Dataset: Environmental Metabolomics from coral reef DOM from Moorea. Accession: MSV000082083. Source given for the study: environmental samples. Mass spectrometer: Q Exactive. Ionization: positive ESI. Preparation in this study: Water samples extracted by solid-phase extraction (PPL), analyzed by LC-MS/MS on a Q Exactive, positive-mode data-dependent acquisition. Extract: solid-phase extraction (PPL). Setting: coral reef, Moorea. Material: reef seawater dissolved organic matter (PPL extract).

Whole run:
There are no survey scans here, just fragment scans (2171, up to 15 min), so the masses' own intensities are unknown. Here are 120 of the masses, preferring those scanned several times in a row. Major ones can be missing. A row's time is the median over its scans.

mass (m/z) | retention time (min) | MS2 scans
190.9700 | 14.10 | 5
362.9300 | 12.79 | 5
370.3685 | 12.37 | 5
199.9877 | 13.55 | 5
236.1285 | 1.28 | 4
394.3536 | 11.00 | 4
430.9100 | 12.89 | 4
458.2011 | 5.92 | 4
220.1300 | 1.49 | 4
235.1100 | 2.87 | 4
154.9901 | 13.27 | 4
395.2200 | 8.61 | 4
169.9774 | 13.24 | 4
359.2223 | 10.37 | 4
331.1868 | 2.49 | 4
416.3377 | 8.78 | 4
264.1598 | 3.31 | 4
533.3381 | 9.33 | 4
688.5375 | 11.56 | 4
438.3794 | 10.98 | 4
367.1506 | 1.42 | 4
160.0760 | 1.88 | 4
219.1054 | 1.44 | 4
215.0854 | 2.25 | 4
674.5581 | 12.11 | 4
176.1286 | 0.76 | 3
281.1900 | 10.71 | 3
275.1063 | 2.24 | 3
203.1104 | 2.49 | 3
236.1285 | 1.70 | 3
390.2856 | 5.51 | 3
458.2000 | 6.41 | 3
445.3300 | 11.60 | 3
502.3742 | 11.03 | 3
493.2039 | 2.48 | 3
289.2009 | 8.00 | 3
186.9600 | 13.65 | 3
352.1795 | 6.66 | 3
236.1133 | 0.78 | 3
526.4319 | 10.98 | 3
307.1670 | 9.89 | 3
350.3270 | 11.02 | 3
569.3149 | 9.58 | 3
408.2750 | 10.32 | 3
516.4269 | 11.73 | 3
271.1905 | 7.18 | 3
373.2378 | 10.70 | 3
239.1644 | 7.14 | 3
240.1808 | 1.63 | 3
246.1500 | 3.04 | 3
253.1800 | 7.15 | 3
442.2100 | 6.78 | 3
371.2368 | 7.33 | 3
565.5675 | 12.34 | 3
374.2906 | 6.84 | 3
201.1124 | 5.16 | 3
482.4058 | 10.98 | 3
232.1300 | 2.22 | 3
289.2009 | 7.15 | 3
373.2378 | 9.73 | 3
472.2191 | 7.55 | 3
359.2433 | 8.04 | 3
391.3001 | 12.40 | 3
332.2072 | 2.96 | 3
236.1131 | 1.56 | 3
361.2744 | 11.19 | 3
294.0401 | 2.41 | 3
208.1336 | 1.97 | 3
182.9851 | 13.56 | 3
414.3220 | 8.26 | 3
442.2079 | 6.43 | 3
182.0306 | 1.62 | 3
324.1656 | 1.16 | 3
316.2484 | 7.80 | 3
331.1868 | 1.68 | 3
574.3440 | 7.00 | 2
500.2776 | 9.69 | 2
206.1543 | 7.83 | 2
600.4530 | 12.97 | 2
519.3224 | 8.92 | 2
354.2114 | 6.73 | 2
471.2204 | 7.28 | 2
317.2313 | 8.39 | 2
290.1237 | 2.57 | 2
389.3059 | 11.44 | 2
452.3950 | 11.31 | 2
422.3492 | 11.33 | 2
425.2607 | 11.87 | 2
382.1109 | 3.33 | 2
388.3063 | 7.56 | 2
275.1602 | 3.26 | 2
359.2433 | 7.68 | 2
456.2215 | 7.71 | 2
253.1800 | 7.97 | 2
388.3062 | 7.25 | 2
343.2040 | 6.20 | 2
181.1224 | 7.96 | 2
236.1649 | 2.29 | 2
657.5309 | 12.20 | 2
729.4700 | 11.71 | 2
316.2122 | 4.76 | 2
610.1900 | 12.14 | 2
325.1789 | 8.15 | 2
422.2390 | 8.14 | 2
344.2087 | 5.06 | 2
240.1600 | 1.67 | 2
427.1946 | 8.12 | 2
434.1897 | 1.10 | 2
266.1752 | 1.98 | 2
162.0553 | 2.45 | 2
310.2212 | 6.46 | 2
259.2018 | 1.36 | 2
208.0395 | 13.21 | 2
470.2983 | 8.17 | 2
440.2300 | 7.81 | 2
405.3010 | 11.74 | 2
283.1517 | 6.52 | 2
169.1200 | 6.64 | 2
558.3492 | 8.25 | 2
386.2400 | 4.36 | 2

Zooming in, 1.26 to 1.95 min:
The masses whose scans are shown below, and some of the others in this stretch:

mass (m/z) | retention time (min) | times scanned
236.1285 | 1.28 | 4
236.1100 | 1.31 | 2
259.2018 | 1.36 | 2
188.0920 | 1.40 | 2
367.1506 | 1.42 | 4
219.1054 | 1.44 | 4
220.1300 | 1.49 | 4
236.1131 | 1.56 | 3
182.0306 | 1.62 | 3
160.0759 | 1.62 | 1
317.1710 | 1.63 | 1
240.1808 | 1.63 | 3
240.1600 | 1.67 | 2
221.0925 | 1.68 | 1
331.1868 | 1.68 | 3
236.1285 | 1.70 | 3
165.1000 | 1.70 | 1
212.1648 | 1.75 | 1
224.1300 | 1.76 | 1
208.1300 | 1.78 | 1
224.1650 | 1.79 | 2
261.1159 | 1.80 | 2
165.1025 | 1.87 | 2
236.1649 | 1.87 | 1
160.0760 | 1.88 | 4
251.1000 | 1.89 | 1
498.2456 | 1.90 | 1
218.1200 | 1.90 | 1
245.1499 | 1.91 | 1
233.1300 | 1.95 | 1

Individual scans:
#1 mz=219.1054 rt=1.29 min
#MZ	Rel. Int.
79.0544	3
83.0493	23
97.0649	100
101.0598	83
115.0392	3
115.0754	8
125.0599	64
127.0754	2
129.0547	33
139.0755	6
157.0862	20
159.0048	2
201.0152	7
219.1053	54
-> Best ion formula, uncertain: C10H19O3S+.
Fragment ions:
219.1053 = C10H19O3S+ (precursor)
157.0862 = C8H13O3+
139.0755 = C8H11O2+
129.0547 = C6H9O3+
125.0599 = C7H9O2+
115.0754 = C6H11O2+
101.0598 = C5H9O2+
97.0649 = C6H9O+
83.0493 = C5H7O+

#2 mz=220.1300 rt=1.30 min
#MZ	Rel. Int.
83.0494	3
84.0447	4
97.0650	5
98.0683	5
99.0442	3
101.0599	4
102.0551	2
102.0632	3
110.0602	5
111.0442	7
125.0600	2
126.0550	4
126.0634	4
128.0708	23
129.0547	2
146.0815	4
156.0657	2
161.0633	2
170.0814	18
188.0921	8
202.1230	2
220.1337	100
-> Tentative formulas, best first: C8H18N3O4+, score 0.63. Top candidate: [M+H]+ of C8H17N3O4. Under C8H18N3O4+: peaks explained: 156.0657 C7H10NO3+, 146.0815 C6H12NO3+, 129.0547 C6H9O3+, 128.0708 C6H10NO2+, 126.0550 C6H8NO2+, 125.0600 C7H9O2+, 111.0442 C6H7O2+, 110.0602 C6H8NO+, 102.0551 C4H8NO2+, 101.0599 C5H9O2+, 99.0442 C5H7O2+, 97.0650 C6H9O+, 84.0447 C4H6NO+, 83.0494 C5H7O+.

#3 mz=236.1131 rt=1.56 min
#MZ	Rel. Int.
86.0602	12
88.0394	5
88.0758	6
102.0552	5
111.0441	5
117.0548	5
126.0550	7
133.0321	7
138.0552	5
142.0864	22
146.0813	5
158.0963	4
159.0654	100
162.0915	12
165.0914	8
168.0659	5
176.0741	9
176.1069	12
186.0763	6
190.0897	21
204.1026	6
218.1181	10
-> Best ion formula, uncertain: C9H18NO6+.
Fragment ions:
186.0763 = C8H12NO4+
168.0659 = C8H10NO3+
159.0654 = C7H11O4+
117.0548 = C5H9O3+
111.0441 = C6H7O2+

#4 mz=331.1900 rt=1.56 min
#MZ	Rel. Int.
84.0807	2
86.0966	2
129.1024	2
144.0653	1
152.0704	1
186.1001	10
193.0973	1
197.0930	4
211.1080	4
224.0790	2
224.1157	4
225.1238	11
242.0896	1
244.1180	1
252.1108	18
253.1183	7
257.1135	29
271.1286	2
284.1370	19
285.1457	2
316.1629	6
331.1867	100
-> Low-mass fragments fit 152.0704 C8H10NO2+, 129.1024 C6H13N2O+, 86.0966 C5H12N+, 84.0807 C5H10N+.

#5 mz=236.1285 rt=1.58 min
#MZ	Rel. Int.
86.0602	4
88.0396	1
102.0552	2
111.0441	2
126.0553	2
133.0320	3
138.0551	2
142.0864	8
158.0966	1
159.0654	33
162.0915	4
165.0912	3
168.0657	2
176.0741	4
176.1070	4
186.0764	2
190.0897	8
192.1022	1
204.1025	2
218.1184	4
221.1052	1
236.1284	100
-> Best ion formula, uncertain: C13H18NO3+.

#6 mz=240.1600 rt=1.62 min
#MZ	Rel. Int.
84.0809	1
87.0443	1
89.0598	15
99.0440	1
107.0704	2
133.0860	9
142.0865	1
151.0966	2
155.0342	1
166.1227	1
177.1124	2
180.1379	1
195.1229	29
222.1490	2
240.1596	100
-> Best ion formula, uncertain: C13H22NO3+. This scan alone may not settle the call.

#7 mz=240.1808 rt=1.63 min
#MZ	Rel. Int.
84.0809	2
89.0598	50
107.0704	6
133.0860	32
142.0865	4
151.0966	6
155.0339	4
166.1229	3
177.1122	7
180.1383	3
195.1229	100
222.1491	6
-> [M+NH4]+ of C10H22O5, probably 3,6,9,12-Tetraoxatetradecan-1-ol, CCOCCOCCOCCOCCO. Likely class: Organooxygen compounds.
Possible structures for C10H22O5 [M+NH4]+ (probability):
0.72 3,6,9,12-Tetraoxatetradecan-1-ol, CCOCCOCCOCCOCCO
0.28 other
Fragment ions:
195.1229 = C8H19O5+
177.1122 = C8H17O4+
151.0966 = C6H15O4+
107.0704 = C4H11O3+
89.0598 = C4H9O2+

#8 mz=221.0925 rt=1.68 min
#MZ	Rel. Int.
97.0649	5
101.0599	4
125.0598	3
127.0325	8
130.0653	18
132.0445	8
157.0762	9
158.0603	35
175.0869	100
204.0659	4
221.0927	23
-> [M+H]+ of C11H12N2O3; best candidate, uncertain: Oxindolylalanine, NC(CC1C(=O)Nc2ccccc21)C(=O)O. Likely class: Indoles and derivatives.
Possible structures for C11H12N2O3 [M+H]+ (probability):
0.64 Oxindolylalanine, NC(CC1C(=O)Nc2ccccc21)C(=O)O
0.04 O=C(O)C1CC2c3ccccc3NOC2N1
0.04 2-(3-amino-2-oxo-3,4-dihydro-1H-quinolin-4-yl)acetic acid, NC1C(=O)Nc2ccccc2C1CC(=O)O
0.03 O=C(O)C1CC2(O)c3ccccc3NC2N1
0.25 other
Fragment ions:
221.0927 = C11H13N2O3+ (precursor)
175.0869 = C10H11N2O+
158.0603 = C10H8NO+
157.0762 = C10H9N2+
132.0445 = C8H6NO+
130.0653 = C9H8N+
97.0649 = C6H9O+

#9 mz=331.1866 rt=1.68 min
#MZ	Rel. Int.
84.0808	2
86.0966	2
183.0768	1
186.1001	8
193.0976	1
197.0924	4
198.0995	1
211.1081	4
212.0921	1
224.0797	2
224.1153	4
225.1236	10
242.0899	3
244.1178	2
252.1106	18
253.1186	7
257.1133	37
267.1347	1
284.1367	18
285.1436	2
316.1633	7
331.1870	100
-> C15H27N2O6+; most likely C15H26N2O6 as [M+H]+. No structure assigned. Likely class: Carboxylic acids and derivatives.
Possible structures for C15H26N2O6 [M+H]+ (probability):
0.11 CN=C1CC(O)(CO)CC(NC(C(=O)OC)C(C)OC)=C1OC (in silico)
0.89 other
Fragment ions:
331.1870 = C15H27N2O6+ (precursor)
316.1633 = C14H24N2O6+•
284.1367 = C13H20N2O5+•
257.1133 = C11H17N2O5+
253.1186 = C12H17N2O4+
252.1106 = C12H16N2O4+•
244.1178 = C11H18NO5+
225.1236 = C11H17N2O3+
224.1153 = C11H16N2O3+•
211.1081 = C10H15N2O3+
197.0924 = C9H13N2O3+
86.0966 = C5H12N+
84.0808 = C5H10N+

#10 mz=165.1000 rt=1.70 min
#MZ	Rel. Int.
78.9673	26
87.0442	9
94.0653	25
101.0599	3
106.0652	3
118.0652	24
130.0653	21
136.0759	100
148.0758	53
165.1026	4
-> C9H13N2O+; most likely C9H12N2O as [M+H]+. No structure assigned.
Possible structures for C9H12N2O [M+H]+ (probability):
0.37 Kynuramine, NCCC(=O)c1ccccc1N
0.63 other
Fragment ions:
165.1026 = C9H13N2O+ (precursor)
148.0758 = C9H10NO+
136.0759 = C8H10NO+
130.0653 = C9H8N+
118.0652 = C8H8N+
94.0653 = C6H8N+

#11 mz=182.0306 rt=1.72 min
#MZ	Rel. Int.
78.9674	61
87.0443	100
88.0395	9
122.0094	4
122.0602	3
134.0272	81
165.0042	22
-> C5H12NO2S2+; most likely C5H11NO2S2 as [M+H]+. No structure assigned.
Fragment ions:
165.0042 = C5H9O2S2+
134.0272 = C4H8NO2S+
122.0094 = C3H8NS2+
88.0395 = C3H6NO2+
87.0443 = C4H7O2+
78.9674 = CH3S2+

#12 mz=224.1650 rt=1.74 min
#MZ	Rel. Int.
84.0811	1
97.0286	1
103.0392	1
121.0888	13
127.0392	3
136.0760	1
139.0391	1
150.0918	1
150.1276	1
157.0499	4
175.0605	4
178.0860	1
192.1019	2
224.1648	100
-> Best ion formula, uncertain: C13H22NO2+.

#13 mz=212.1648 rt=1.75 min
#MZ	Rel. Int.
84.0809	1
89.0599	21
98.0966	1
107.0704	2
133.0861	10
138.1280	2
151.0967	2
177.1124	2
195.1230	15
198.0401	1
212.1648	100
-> Best ion formula, uncertain: C12H22NO2+.

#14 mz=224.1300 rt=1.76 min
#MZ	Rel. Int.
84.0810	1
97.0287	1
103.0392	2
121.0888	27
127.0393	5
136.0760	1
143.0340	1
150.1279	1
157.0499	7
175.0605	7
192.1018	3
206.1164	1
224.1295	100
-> Low-mass fragments fit 127.0393 C6H7O3+, 103.0392 C4H7O3+.

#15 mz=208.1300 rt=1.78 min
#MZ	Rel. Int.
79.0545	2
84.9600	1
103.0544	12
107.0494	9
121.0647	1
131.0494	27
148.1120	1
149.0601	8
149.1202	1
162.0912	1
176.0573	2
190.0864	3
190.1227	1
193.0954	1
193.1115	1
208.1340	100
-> No annotation.

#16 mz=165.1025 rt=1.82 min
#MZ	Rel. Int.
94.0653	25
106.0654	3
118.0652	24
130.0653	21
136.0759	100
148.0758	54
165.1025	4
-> [M+H]+ of C9H12N2O, probably Kynuramine, NCCC(=O)c1ccccc1N. Likely class: Organooxygen compounds.
Possible structures for C9H12N2O [M+H]+ (probability):
0.80 Kynuramine, NCCC(=O)c1ccccc1N
0.20 other
Fragment ions:
165.1025 = C9H13N2O+ (precursor)
148.0758 = C9H10NO+
136.0759 = C8H10NO+
130.0653 = C9H8N+
118.0652 = C8H8N+
94.0653 = C6H8N+

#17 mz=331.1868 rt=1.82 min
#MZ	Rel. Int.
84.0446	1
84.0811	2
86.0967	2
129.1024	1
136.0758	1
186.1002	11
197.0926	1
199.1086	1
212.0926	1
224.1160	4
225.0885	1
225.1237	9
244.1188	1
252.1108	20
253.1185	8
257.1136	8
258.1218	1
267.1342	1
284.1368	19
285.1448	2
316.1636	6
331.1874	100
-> C15H27N2O6+; most likely C15H26N2O6 as [M+H]+. No structure assigned. Likely class: Carboxylic acids and derivatives.
Possible structures for C15H26N2O6 [M+H]+ (probability):
0.11 CN=C1CC(O)(CO)CC(NC(C(=O)OC)C(C)OC)=C1OC (in silico)
0.89 other
Fragment ions:
331.1874 = C15H27N2O6+ (precursor)
316.1636 = C14H24N2O6+•
285.1448 = C13H21N2O5+
284.1368 = C13H20N2O5+•
267.1342 = C13H19N2O4+
257.1136 = C11H17N2O5+
253.1185 = C12H17N2O4+
252.1108 = C12H16N2O4+•
244.1188 = C11H18NO5+
225.1237 = C11H17N2O3+
224.1160 = C11H16N2O3+•
212.0926 = C10H14NO4+
199.1086 = C9H15N2O3+
197.0926 = C9H13N2O3+
136.0758 = C8H10NO+
129.1024 = C6H13N2O+
86.0967 = C5H12N+
84.0811 = C5H10N+
84.0446 = C4H6NO+

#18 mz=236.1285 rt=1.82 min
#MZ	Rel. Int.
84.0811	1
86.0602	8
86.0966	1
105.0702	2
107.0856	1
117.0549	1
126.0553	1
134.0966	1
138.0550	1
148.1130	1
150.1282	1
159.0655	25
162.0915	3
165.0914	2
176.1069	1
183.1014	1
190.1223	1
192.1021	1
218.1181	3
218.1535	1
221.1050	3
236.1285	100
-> Best ion formula, uncertain: C13H18NO3+. This scan alone may not settle the call.

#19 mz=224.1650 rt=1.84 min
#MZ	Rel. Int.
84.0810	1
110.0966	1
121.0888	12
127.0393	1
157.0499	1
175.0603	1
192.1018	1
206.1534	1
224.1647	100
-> Best ion formula, uncertain: C13H22NO2+.
Fragment ions:
224.1647 = C13H22NO2+ (precursor)
206.1534 = C13H20NO+
121.0888 = C8H11N+•
110.0966 = C7H12N+
84.0810 = C5H10N+

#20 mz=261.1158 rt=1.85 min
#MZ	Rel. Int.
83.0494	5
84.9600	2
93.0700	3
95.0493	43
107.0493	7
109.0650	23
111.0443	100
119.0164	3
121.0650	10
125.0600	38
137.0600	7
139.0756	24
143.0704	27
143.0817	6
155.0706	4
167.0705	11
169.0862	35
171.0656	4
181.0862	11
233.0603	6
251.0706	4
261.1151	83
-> Tentative formulas, best first: C12H21O4S+, score 0.70. Under C12H21O4S+: peaks explained: 181.0862 C10H13O3+, 171.0656 C8H11O4+, 169.0862 C9H13O3+, 167.0705 C9H11O3+, 155.0706 C8H11O3+, 143.0704 C7H11O3+, 139.0756 C8H11O2+, 137.0600 C8H9O2+, 125.0600 C7H9O2+, 121.0650 C8H9O+, 111.0443 C6H7O2+, 109.0650 C7H9O+, 107.0493 C7H7O+, 95.0493 C6H7O+, 83.0494 C5H7O+.

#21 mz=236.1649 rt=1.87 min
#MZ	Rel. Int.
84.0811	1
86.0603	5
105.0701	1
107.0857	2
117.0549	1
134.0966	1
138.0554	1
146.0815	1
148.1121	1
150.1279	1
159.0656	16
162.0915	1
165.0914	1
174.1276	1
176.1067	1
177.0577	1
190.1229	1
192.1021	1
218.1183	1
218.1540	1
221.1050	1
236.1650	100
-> C14H22NO2+; most likely C14H21NO2 as [M+H]+. No structure assigned.

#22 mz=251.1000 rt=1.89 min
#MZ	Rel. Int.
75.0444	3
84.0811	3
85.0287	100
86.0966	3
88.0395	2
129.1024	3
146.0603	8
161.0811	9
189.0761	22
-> Low-mass fragments fit 161.0811 C7H13O4+, 85.0287 C4H5O2+.

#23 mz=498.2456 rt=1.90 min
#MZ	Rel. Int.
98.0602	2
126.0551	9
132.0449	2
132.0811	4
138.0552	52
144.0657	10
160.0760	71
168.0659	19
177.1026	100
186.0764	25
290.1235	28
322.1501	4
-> Tentative formulas, best first: C23H36N3O9+, score 0.65. Top candidate: [M+H]+ of C23H35N3O9. Under C23H36N3O9+: fragment formulas: 290.1235 C12H20NO7+, 186.0764 C8H12NO4+, 177.1026 C10H13N2O+, 168.0659 C8H10NO3+, 160.0760 C10H10NO+, 144.0657 C6H10NO3+, 138.0552 C7H8NO2+, 126.0551 C6H8NO2+.

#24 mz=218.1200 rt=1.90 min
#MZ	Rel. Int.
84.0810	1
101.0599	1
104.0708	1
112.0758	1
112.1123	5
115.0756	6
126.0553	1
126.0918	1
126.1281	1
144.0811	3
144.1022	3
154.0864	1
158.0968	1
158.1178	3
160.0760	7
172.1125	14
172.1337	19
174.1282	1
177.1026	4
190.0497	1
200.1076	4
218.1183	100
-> Ion formula C13H16NO2+; adduct and structure open.
Fragment ions:
218.1183 = C13H16NO2+ (precursor)
200.1076 = C13H14NO+
174.1282 = C12H16N+
172.1125 = C12H14N+
160.0760 = C10H10NO+
158.0968 = C11H12N+
154.0864 = C8H12NO2+
144.0811 = C10H10N+
126.0918 = C7H12NO+
126.0553 = C6H8NO2+
115.0756 = C6H11O2+
112.0758 = C6H10NO+
104.0708 = C4H10NO2+
101.0599 = C5H9O2+
84.0810 = C5H10N+

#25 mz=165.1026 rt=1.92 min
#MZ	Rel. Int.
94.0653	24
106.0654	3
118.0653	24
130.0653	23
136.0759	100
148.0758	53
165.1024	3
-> [M+H]+ of C9H12N2O, probably Kynuramine, NCCC(=O)c1ccccc1N.
Possible structures for C9H12N2O [M+H]+ (probability):
0.80 Kynuramine, NCCC(=O)c1ccccc1N
0.20 other
Fragment ions:
165.1024 = C9H13N2O+ (precursor)
148.0758 = C9H10NO+
136.0759 = C8H10NO+
130.0653 = C9H8N+
118.0653 = C8H8N+
94.0653 = C6H8N+

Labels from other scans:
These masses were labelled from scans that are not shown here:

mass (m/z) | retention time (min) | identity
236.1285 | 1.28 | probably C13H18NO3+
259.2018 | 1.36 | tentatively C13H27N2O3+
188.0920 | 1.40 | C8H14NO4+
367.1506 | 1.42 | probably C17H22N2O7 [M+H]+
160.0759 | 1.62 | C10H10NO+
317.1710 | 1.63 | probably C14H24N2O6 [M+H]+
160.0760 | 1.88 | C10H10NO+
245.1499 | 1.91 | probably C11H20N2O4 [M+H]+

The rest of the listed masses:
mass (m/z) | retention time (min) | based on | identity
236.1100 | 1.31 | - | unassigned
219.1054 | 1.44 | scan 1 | tentatively C10H19O3S+
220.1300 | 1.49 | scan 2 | unassigned
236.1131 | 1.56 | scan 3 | tentatively C9H18NO6+
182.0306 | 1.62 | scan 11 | probably C5H11NO2S2 [M+H]+
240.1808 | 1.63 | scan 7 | likely 3,6,9,12-Tetraoxatetradecan-1-ol, C10H22O5 [M+NH4]+, usually a lab contaminant
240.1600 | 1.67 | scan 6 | tentatively C13H22NO3+
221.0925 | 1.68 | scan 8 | tentatively Oxindolylalanine, C11H12N2O3 [M+H]+
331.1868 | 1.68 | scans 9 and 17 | probably C15H26N2O6 [M+H]+
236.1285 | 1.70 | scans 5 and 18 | tentatively C13H18NO3+
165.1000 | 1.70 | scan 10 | probably C9H12N2O [M+H]+
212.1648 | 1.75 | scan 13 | tentatively C12H22NO2+
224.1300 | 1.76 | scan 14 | unassigned
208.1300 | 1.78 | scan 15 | unassigned
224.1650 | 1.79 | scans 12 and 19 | tentatively C13H22NO2+
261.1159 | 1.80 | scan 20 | unassigned
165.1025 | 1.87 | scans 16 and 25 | likely Kynuramine, C9H12N2O [M+H]+
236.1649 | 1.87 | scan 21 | probably C14H21NO2 [M+H]+
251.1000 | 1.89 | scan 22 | unassigned
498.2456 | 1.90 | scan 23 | unassigned
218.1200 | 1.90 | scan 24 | C13H16NO2+
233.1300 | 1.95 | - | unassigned